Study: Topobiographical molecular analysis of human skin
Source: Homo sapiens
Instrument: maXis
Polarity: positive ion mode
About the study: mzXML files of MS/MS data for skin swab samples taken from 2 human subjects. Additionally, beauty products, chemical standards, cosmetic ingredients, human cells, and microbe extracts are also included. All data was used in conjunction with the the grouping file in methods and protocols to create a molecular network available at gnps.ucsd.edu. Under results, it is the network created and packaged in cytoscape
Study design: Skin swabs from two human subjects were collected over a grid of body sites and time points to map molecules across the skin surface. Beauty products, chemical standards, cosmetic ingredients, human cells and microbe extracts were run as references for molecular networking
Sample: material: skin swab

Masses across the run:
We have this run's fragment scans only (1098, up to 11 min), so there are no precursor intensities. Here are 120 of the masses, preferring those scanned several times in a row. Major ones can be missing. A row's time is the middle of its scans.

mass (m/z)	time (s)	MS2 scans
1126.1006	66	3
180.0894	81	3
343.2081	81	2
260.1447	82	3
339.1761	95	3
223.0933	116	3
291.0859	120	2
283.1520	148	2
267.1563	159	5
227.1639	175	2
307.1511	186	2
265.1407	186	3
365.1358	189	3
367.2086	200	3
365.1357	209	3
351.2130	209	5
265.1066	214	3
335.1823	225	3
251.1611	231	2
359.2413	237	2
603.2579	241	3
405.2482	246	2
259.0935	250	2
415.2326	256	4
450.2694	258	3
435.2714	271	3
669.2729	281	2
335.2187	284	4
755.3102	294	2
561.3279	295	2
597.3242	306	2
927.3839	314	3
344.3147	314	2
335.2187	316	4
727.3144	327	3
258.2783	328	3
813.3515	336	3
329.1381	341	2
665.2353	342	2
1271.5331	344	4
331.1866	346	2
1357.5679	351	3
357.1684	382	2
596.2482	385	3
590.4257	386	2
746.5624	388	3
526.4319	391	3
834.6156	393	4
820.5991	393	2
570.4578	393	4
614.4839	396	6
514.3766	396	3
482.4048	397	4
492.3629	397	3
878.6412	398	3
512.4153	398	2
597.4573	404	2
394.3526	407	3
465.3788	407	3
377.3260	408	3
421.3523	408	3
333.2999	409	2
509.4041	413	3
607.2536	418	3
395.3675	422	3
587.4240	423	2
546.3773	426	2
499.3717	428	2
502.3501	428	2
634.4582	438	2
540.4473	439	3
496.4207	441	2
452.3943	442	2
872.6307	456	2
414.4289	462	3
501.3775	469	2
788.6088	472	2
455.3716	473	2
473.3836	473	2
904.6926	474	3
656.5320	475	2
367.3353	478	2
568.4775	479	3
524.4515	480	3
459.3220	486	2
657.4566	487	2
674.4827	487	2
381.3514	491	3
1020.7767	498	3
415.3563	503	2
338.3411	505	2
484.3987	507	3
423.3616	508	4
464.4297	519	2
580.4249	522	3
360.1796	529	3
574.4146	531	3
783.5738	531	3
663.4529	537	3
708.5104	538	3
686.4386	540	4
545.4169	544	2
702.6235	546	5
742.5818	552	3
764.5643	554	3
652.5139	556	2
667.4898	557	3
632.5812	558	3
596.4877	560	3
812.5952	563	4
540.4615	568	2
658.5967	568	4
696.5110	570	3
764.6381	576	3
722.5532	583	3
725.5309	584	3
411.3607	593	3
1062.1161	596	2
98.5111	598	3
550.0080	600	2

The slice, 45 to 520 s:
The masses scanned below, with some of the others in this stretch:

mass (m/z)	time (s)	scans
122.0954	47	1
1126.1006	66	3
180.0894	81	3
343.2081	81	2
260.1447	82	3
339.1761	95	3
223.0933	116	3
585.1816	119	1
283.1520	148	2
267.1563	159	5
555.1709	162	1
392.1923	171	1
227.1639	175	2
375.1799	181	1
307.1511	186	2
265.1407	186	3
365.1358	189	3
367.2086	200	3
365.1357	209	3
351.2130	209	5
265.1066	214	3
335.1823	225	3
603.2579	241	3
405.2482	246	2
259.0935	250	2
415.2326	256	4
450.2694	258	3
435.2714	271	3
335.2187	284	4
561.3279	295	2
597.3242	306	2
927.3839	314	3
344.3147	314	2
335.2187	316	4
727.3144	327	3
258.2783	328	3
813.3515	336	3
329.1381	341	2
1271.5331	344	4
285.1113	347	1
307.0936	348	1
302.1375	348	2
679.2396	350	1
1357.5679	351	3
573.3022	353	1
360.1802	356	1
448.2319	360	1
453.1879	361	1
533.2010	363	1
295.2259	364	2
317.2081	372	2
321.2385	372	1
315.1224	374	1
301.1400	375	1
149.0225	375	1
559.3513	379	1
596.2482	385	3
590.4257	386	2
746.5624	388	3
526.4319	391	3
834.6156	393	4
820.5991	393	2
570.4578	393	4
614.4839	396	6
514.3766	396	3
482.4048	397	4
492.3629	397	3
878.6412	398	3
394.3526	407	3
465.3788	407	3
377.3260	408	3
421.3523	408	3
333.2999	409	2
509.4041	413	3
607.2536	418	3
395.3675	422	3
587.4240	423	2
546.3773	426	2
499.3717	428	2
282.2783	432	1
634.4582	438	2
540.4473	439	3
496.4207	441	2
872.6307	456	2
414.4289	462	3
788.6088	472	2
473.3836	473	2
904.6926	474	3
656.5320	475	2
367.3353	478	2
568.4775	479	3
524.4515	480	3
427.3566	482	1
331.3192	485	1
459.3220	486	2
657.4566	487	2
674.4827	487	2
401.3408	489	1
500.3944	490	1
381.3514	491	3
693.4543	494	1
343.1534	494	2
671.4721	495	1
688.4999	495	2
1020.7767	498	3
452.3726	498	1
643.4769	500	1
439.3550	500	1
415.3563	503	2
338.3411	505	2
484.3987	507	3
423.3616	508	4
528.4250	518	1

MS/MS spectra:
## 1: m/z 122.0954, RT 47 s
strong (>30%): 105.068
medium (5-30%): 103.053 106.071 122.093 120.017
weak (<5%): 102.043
Composition C8H12N+; not identified further.

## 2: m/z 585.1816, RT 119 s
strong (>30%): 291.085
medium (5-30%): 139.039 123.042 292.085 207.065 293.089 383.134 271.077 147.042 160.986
Fragments: 291.085 C15H15O6+, 207.065 C11H11O4+, 139.039 C7H7O3+, 123.042 C7H7O2+. Composition C26H33O15+; not identified further.

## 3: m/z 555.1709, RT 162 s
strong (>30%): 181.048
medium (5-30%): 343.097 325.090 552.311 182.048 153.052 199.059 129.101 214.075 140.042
Peaks explained: 325.090 C15H17O8+, 199.059 C9H11O5+, 181.048 C9H9O4+. Composition C25H31O14+; not identified further.

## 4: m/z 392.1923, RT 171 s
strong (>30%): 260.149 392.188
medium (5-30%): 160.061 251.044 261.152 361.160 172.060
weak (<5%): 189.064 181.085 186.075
Likely formula C18H25N5O5 ([M+H]+, ion C18H26N5O5+). Class: Purine nucleosides.
Possible structures for C18H25N5O5 [M+H]+ (probability): CCCCCC(O)c1cnc2c3ncn(C4OC(CO)C(O)C4O)c3ncn12 (in silico) (0.19); CCCCCC(O)C#Cc1nc(N)c2ncn(C3OC(CO)C(O)C3O)c2n1 (0.12); something else (0.69)

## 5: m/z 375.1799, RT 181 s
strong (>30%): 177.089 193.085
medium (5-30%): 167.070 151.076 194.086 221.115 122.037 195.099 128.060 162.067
Peaks explained: 193.085 C11H13O3+, 177.089 C11H13O2+, 167.070 C9H11O3+, 151.076 C9H11O2+. Composition C21H27O6+; not identified further.

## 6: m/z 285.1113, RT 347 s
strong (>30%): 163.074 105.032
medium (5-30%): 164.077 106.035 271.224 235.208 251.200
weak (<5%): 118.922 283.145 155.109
Peaks explained: 163.074 C10H11O2+, 105.032 C7H5O+. [M+H]+ of C17H16O4; best candidate, uncertain: CC(COC(=O)c1ccccc1)OC(=O)c1ccccc1. Class: Benzene and substituted derivatives.
Possible structures for C17H16O4 [M+H]+ (probability): CC(COC(=O)c1ccccc1)OC(=O)c1ccccc1 (0.66); 3-benzoyloxypropyl benzoate, O=C(OCCCOC(=O)c1ccccc1)c1ccccc1 (0.14); something else (0.20)

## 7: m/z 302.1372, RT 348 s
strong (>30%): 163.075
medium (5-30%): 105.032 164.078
Elutes with scan 6, and the two masses fit one molecule, C17H16O4, as [M+H]+ there and [M+NH4]+ here. The ion is then C17H20NO4+.

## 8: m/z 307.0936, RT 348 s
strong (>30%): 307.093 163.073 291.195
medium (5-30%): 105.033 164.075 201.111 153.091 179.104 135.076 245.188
Comes out with scan 6, and the two masses fit one molecule, C17H16O4, as [M+H]+ there and [M+Na]+ here. So this ion is probably C17H16NaO4+.

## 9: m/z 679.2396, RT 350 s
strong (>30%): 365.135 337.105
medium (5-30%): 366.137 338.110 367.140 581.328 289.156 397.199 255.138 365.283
Best ion formula, uncertain: C35H35N8O5S+. This scan alone may not settle the call.
Possible structures for C35H34N8O5S [M+H]+ (probability): [C-]#[N+]C(=Cc1cc2c(s1)-c1ccc(N(C)CCOC(=O)NCc3ccc(COc4nc(N)nc5nc[nH]c45)cc3)cc1C2(C)C)C(=O)OC (0.18); COC(=O)C(C#N)=Cc1cc2c(s1)-c1ccc(N(C)CCOC(=O)NCc3ccc(COc4nc(N)nc5nc[nH]c45)cc3)cc1C2(C)C (0.09); something else (0.73)

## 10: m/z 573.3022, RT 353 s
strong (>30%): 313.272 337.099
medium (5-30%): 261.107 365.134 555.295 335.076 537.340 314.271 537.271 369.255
Likely the lipid LPI 16:0 (C25H49O12P, [M+H]+). This scan alone may not settle the call.

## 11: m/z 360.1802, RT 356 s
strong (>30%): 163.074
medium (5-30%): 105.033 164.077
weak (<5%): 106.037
Fragments: 163.074 C10H11O2+, 105.033 C7H5O+. Likely Di(propylene glycol) dibenzoate, CC(COCC(C)OC(=O)c1ccccc1)OC(=O)c1ccccc1 or a close isomer (C20H22O5, [M+NH4]+).
Possible structures for C20H22O5 [M+NH4]+ (probability): Di(propylene glycol) dibenzoate, CC(COCC(C)OC(=O)c1ccccc1)OC(=O)c1ccccc1 (0.31); 2-(2-benzoyloxypropoxy)propyl benzoate, CC(COC(=O)c1ccccc1)OCC(C)OC(=O)c1ccccc1 (0.14); 2-(1-benzoyloxypropan-2-yloxy)propyl benzoate, CC(COC(=O)c1ccccc1)OC(C)COC(=O)c1ccccc1 (0.06); 3-(3-benzoyloxypropoxy)propyl benzoate, O=C(OCCCOCCCOC(=O)c1ccccc1)c1ccccc1 (0.04); something else (0.45)

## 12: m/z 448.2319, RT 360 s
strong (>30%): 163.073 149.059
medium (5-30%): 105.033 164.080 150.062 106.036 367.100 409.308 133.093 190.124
Peaks explained: 163.073 C10H11O2+, 149.059 C9H9O2+. Best ion formula, uncertain: C24H34NO7+.

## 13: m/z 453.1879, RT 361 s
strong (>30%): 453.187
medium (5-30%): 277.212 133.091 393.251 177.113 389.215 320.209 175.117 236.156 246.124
Best ion formula, uncertain: C24H30NaO7+. This ion alone may not settle the call.

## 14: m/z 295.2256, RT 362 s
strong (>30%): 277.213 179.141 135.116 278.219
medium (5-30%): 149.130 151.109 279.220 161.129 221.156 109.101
Mass differences fit H2O to 277.213. Assigned product ions: 277.213 C18H29O2+, 179.141 C12H19O+, 149.130 C11H17+, 135.116 C10H15+. Likely formula C18H30O3 ([M+H]+, ion C18H31O3+).

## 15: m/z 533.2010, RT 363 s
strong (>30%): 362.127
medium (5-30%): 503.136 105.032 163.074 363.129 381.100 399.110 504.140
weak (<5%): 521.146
[M+H]+ of C26H25FN8O4; best candidate, uncertain: C#CCN(Cc1cc2c(=O)[nH]c(C)nc2cc1C)c1ccc(C(=O)NC(CCc2nn[nH]n2)C(=O)O)c(F)c1. This scan alone may not settle the call.
Possible structures for C26H25FN8O4 [M+H]+ (probability): C#CCN(Cc1cc2c(=O)[nH]c(C)nc2cc1C)c1ccc(C(=O)NC(CCc2nn[nH]n2)C(=O)O)c(F)c1 (0.60); something else (0.40)

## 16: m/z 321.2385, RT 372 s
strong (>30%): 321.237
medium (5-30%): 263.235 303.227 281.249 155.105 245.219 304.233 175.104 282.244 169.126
Mass differences fit H2O to 303.227. Best ion formula, uncertain: C20H33O3+. This scan alone may not settle the call.

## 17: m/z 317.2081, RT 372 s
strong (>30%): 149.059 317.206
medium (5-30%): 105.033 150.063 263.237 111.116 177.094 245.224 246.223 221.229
Best ion formula, uncertain: C20H29O3+. This scan alone may not settle the call.

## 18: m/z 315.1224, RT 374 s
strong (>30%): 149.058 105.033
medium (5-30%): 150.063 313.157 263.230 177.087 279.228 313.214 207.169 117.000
Assigned ions: 149.058 C9H9O2+, 105.033 C7H5O+. [M+H]+ of C18H18O5; best candidate, uncertain: Diethylene glycol dibenzoate, O=C(OCCOCCOC(=O)c1ccccc1)c1ccccc1.
Possible structures for C18H18O5 [M+H]+ (probability): Diethylene glycol dibenzoate, O=C(OCCOCCOC(=O)c1ccccc1)c1ccccc1 (0.56); something else (0.44)

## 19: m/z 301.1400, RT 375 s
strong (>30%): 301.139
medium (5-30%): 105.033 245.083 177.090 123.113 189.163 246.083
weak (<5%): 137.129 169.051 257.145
Fragments: 189.163 C14H21+, 177.090 C11H13O2+, 105.033 C7H5O+. Best ion formula, uncertain: C16H22NaO4+.

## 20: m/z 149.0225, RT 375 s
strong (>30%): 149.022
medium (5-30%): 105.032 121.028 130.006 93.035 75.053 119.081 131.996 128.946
Mass differences fit CO to 121.028, CO2 to 105.032. Best ion formula, uncertain: C8H5O3+. This scan alone may not settle the call.

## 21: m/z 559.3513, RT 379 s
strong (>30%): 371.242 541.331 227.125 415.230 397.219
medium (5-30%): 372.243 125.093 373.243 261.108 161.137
Best ion formula, uncertain: C29H51O10+.

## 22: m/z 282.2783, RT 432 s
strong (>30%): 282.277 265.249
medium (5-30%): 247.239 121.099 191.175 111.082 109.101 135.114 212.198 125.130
Composition C18H36NO+; not identified further.

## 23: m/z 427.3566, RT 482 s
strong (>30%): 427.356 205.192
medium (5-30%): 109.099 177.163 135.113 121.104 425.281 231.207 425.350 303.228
Best ion formula, uncertain: C29H47O2+.

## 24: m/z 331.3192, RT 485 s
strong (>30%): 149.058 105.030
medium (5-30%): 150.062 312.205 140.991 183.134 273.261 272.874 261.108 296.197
Best ion formula, uncertain: C20H43O3+. This scan alone may not settle the call.

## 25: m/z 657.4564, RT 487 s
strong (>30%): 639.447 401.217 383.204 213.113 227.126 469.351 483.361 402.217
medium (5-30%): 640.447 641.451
Mass differences fit H2O to 639.447. Assigned product ions: 639.447 C36H63O9+, 401.217 C20H33O8+, 383.204 C20H31O7+. Best ion formula, uncertain: C36H65O10+.

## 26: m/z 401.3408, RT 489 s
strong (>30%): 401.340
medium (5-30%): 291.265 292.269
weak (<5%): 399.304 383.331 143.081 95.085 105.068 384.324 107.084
Mass differences fit H2O to 383.331. Peaks explained: 383.331 C27H43O+, 291.265 C20H35O+. Best ion formula, uncertain: C27H45O2+.

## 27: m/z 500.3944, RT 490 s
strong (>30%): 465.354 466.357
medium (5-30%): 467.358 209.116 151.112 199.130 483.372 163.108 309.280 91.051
Mass differences fit H2O + NH3 to 465.354. Best ion formula, uncertain: C28H54NO6+. This spectrum alone may not be enough to confirm it.

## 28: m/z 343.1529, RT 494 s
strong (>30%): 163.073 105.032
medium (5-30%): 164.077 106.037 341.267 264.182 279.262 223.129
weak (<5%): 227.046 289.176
[M+H]+ of C20H22O5; a weak lead is Di(propylene glycol) dibenzoate, CC(COCC(C)OC(=O)c1ccccc1)OC(=O)c1ccccc1 or something close to it. This scan alone may not settle the call.
Possible structures for C20H22O5 [M+H]+ (probability): Di(propylene glycol) dibenzoate, CC(COCC(C)OC(=O)c1ccccc1)OC(=O)c1ccccc1 (0.42); 3-(3-benzoyloxypropoxy)propyl benzoate, O=C(OCCCOCCCOC(=O)c1ccccc1)c1ccccc1 (0.11); 2-(2-benzoyloxypropoxy)propyl benzoate, CC(COC(=O)c1ccccc1)OCC(C)OC(=O)c1ccccc1 (0.08); something else (0.39)

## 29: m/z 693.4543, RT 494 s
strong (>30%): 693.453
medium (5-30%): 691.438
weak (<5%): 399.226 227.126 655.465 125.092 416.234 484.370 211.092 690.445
Composition C37H66NaO10+; not identified further. This ion alone may not settle the call.

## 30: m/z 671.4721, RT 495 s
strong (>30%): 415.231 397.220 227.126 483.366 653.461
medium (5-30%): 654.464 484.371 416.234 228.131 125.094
Mass differences fit H2O to 653.461. Fragments: 483.366 C28H51O6+, 415.231 C21H35O8+, 397.220 C21H33O7+, 227.126 C12H19O4+. Best ion formula, uncertain: C37H67O10+.

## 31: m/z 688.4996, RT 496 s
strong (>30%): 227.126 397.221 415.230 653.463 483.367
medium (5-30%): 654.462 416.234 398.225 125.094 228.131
Mass differences fit H2O + NH3 to 653.463. Fragment formulas: 653.463 C37H65O9+, 415.230 C21H35O8+, 227.126 C12H19O4+. Best ion formula, uncertain: C37H70NO10+.

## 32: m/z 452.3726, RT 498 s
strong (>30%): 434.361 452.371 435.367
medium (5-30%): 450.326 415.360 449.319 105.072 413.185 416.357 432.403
Mass differences fit H2O to 434.361. Best ion formula, uncertain: C27H50NO4+.

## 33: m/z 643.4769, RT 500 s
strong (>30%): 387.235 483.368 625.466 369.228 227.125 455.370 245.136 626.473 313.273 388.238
Mass differences fit H2O to 625.466. Peaks explained: 625.466 C36H65O8+, 483.368 C28H51O6+, 455.370 C27H51O5+, 387.235 C20H35O7+, 369.228 C20H33O6+, 227.125 C12H19O4+. Best ion formula, uncertain: C36H67O9+.

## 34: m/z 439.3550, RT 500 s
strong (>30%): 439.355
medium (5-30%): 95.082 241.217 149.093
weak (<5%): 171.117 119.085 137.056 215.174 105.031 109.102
Best ion formula, uncertain: C30H47O2+. This scan alone may not settle the call.

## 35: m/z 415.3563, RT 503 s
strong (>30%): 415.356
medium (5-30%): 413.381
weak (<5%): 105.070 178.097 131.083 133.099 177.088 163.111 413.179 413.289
Best ion formula, uncertain: C28H47O2+. This scan alone may not settle the call.

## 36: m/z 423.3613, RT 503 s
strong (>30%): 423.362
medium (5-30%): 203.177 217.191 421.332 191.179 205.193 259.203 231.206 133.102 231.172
Likely formula C30H46O ([M+H]+, ion C30H47O+). This scan alone may not settle the call.

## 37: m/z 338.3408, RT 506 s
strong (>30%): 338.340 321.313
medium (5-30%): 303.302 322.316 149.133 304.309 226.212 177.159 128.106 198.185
Mass differences fit NH3 to 321.313, H2O + NH3 to 303.302. Assigned product ions: 321.313 C22H41O+, 303.302 C22H39+, 198.185 C12H24NO+, 149.133 C11H17+, 128.106 C7H14NO+. Likely the lipid FA 22:1 amide (C22H43NO, [M+H]+).

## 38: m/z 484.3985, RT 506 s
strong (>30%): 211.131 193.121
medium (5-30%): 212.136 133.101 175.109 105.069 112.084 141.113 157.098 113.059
Best ion formula, uncertain: C28H54NO5+.

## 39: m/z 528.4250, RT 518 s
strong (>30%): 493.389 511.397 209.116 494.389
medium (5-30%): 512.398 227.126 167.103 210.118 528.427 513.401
Composition C30H58NO6+; not identified further. This ion alone may not settle the call.

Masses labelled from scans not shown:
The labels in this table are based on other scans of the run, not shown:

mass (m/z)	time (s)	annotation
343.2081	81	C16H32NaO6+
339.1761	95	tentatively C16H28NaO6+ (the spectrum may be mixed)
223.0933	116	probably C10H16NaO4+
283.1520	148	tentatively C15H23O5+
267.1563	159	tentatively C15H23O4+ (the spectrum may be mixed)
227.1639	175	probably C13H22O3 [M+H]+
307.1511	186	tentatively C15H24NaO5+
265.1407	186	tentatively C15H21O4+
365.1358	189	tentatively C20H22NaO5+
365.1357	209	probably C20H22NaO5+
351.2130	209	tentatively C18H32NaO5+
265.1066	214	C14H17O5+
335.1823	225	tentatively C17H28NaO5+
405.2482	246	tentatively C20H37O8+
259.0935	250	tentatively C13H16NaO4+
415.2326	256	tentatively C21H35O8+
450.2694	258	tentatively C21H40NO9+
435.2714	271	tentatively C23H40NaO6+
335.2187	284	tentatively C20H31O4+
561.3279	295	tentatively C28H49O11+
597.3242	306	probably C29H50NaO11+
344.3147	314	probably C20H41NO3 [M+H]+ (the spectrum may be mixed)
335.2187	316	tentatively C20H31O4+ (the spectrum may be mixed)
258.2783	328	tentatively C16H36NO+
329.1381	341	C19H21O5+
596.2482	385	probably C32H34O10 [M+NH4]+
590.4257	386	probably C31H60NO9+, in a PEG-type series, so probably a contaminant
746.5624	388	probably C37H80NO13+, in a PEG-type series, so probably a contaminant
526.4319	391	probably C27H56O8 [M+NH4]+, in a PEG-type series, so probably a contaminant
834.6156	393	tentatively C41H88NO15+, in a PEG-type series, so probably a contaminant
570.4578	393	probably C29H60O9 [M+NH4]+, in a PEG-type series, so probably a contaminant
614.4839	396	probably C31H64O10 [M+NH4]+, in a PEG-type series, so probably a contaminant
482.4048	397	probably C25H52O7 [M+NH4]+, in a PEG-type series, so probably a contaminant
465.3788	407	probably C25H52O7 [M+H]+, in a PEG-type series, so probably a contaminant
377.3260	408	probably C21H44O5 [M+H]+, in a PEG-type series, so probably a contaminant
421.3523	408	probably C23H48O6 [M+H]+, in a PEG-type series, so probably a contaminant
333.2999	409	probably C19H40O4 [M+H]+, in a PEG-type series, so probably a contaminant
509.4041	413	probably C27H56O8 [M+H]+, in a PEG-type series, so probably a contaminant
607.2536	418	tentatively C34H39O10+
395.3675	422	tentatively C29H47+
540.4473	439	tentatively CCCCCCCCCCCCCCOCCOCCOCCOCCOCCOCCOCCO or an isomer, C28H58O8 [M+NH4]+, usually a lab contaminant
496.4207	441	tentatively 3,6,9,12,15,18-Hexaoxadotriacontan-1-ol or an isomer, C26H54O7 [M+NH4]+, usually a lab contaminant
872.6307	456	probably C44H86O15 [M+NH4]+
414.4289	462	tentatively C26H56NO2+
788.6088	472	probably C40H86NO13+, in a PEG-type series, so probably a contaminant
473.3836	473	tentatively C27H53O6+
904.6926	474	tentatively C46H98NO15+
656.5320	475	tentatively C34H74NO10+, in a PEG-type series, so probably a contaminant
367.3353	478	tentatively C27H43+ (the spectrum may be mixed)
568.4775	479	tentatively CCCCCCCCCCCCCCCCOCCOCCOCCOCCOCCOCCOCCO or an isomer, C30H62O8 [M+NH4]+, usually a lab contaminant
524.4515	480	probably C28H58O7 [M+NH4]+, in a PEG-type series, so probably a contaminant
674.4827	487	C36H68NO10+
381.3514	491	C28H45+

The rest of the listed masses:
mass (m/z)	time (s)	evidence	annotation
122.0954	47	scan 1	C8H12N+
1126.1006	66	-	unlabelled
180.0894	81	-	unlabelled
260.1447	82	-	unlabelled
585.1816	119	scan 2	C26H33O15+
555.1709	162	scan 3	C25H31O14+
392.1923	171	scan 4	probably C18H25N5O5 [M+H]+
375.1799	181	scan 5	C21H27O6+
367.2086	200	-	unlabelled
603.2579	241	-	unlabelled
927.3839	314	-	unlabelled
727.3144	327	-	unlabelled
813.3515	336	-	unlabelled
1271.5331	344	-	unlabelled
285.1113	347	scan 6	tentatively CC(COC(=O)c1ccccc1)OC(=O)c1ccccc1, C17H16O4 [M+H]+, usually a lab contaminant
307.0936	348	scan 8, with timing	probably [M+Na]+ of the molecule that gives 285.1113 (tentatively CC(COC(=O)c1ccccc1)OC(=O)c1ccccc1), usually a lab contaminant
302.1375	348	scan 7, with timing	probably [M+NH4]+ of the molecule that gives 285.1113 (tentatively CC(COC(=O)c1ccccc1)OC(=O)c1ccccc1), usually a lab contaminant
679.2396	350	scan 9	tentatively C35H35N8O5S+
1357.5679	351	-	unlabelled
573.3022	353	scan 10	likely LPI 16:0, C25H49O12P [M+H]+
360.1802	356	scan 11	likely Di(propylene glycol) dibenzoate or an isomer, C20H22O5 [M+NH4]+, usually a lab contaminant
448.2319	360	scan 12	tentatively C24H34NO7+
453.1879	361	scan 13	tentatively C24H30NaO7+
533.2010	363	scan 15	tentatively C#CCN(Cc1cc2c(=O)[nH]c(C)nc2cc1C)c1ccc(C(=O)NC(CCc2nn[nH]n2)C(=O)O)c(F)c1, C26H25FN8O4 [M+H]+
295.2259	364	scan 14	probably C18H30O3 [M+H]+
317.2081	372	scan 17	tentatively C20H29O3+
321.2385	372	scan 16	tentatively C20H33O3+
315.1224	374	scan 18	tentatively Diethylene glycol dibenzoate, C18H18O5 [M+H]+, usually a lab contaminant
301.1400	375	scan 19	tentatively C16H22NaO4+
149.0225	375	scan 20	tentatively C8H5O3+
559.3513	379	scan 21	tentatively C29H51O10+
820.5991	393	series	likely a PEG-type polymer or detergent, in a series 44.026 Da apart in neutral mass
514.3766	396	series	likely a PEG-type polymer or detergent, in a series 44.026 Da apart in neutral mass
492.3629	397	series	likely a PEG-type polymer or detergent, in a series 44.026 Da apart in neutral mass
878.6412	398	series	likely a PEG-type polymer or detergent, in a series 44.026 Da apart in neutral mass
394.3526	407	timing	probably [M+NH4]+ of the molecule that gives 377.3260 (C21H44O5), in a PEG-type series, so probably a contaminant
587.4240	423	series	likely a PEG-type polymer or detergent, in a series 44.026 Da apart in neutral mass
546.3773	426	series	likely a PEG-type polymer or detergent, in a series 44.026 Da apart in neutral mass
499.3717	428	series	likely a PEG-type polymer or detergent, in a series 44.026 Da apart in neutral mass
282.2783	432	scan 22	C18H36NO+
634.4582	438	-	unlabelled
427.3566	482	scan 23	tentatively C29H47O2+
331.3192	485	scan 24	tentatively C20H43O3+
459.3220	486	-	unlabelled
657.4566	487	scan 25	tentatively C36H65O10+
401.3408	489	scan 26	tentatively C27H45O2+
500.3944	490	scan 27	tentatively C28H54NO6+
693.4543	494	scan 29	probably C37H66NaO10+
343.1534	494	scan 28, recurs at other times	tentatively Di(propylene glycol) dibenzoate or an isomer, C20H22O5 [M+H]+, usually a lab contaminant (perhaps background, or a peak's tail)
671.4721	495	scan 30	tentatively C37H67O10+
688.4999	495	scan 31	tentatively C37H70NO10+
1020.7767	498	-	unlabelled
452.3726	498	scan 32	tentatively C27H50NO4+
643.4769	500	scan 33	tentatively C36H67O9+
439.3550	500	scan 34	tentatively C30H47O2+
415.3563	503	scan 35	tentatively C28H47O2+
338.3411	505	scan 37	likely FA 22:1 amide, C22H43NO [M+H]+, usually a lab contaminant
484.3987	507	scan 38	tentatively C28H54NO5+
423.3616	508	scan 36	probably C30H46O [M+H]+
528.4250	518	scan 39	probably C30H58NO6+

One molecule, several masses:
- At 347 s, 3 masses probably come from one molecule, tentatively CC(COC(=O)c1ccccc1)OC(=O)c1ccccc1 (C17H16O4), usually a lab contaminant: 285.1113 [M+H]+, 307.0936 [M+Na]+ and 302.1375 [M+NH4]+.
- At 408 s, 2 masses probably come from one molecule, C21H44O5, in a PEG-type series, so probably a contaminant: 377.3260 [M+H]+ and 394.3526 [M+NH4]+.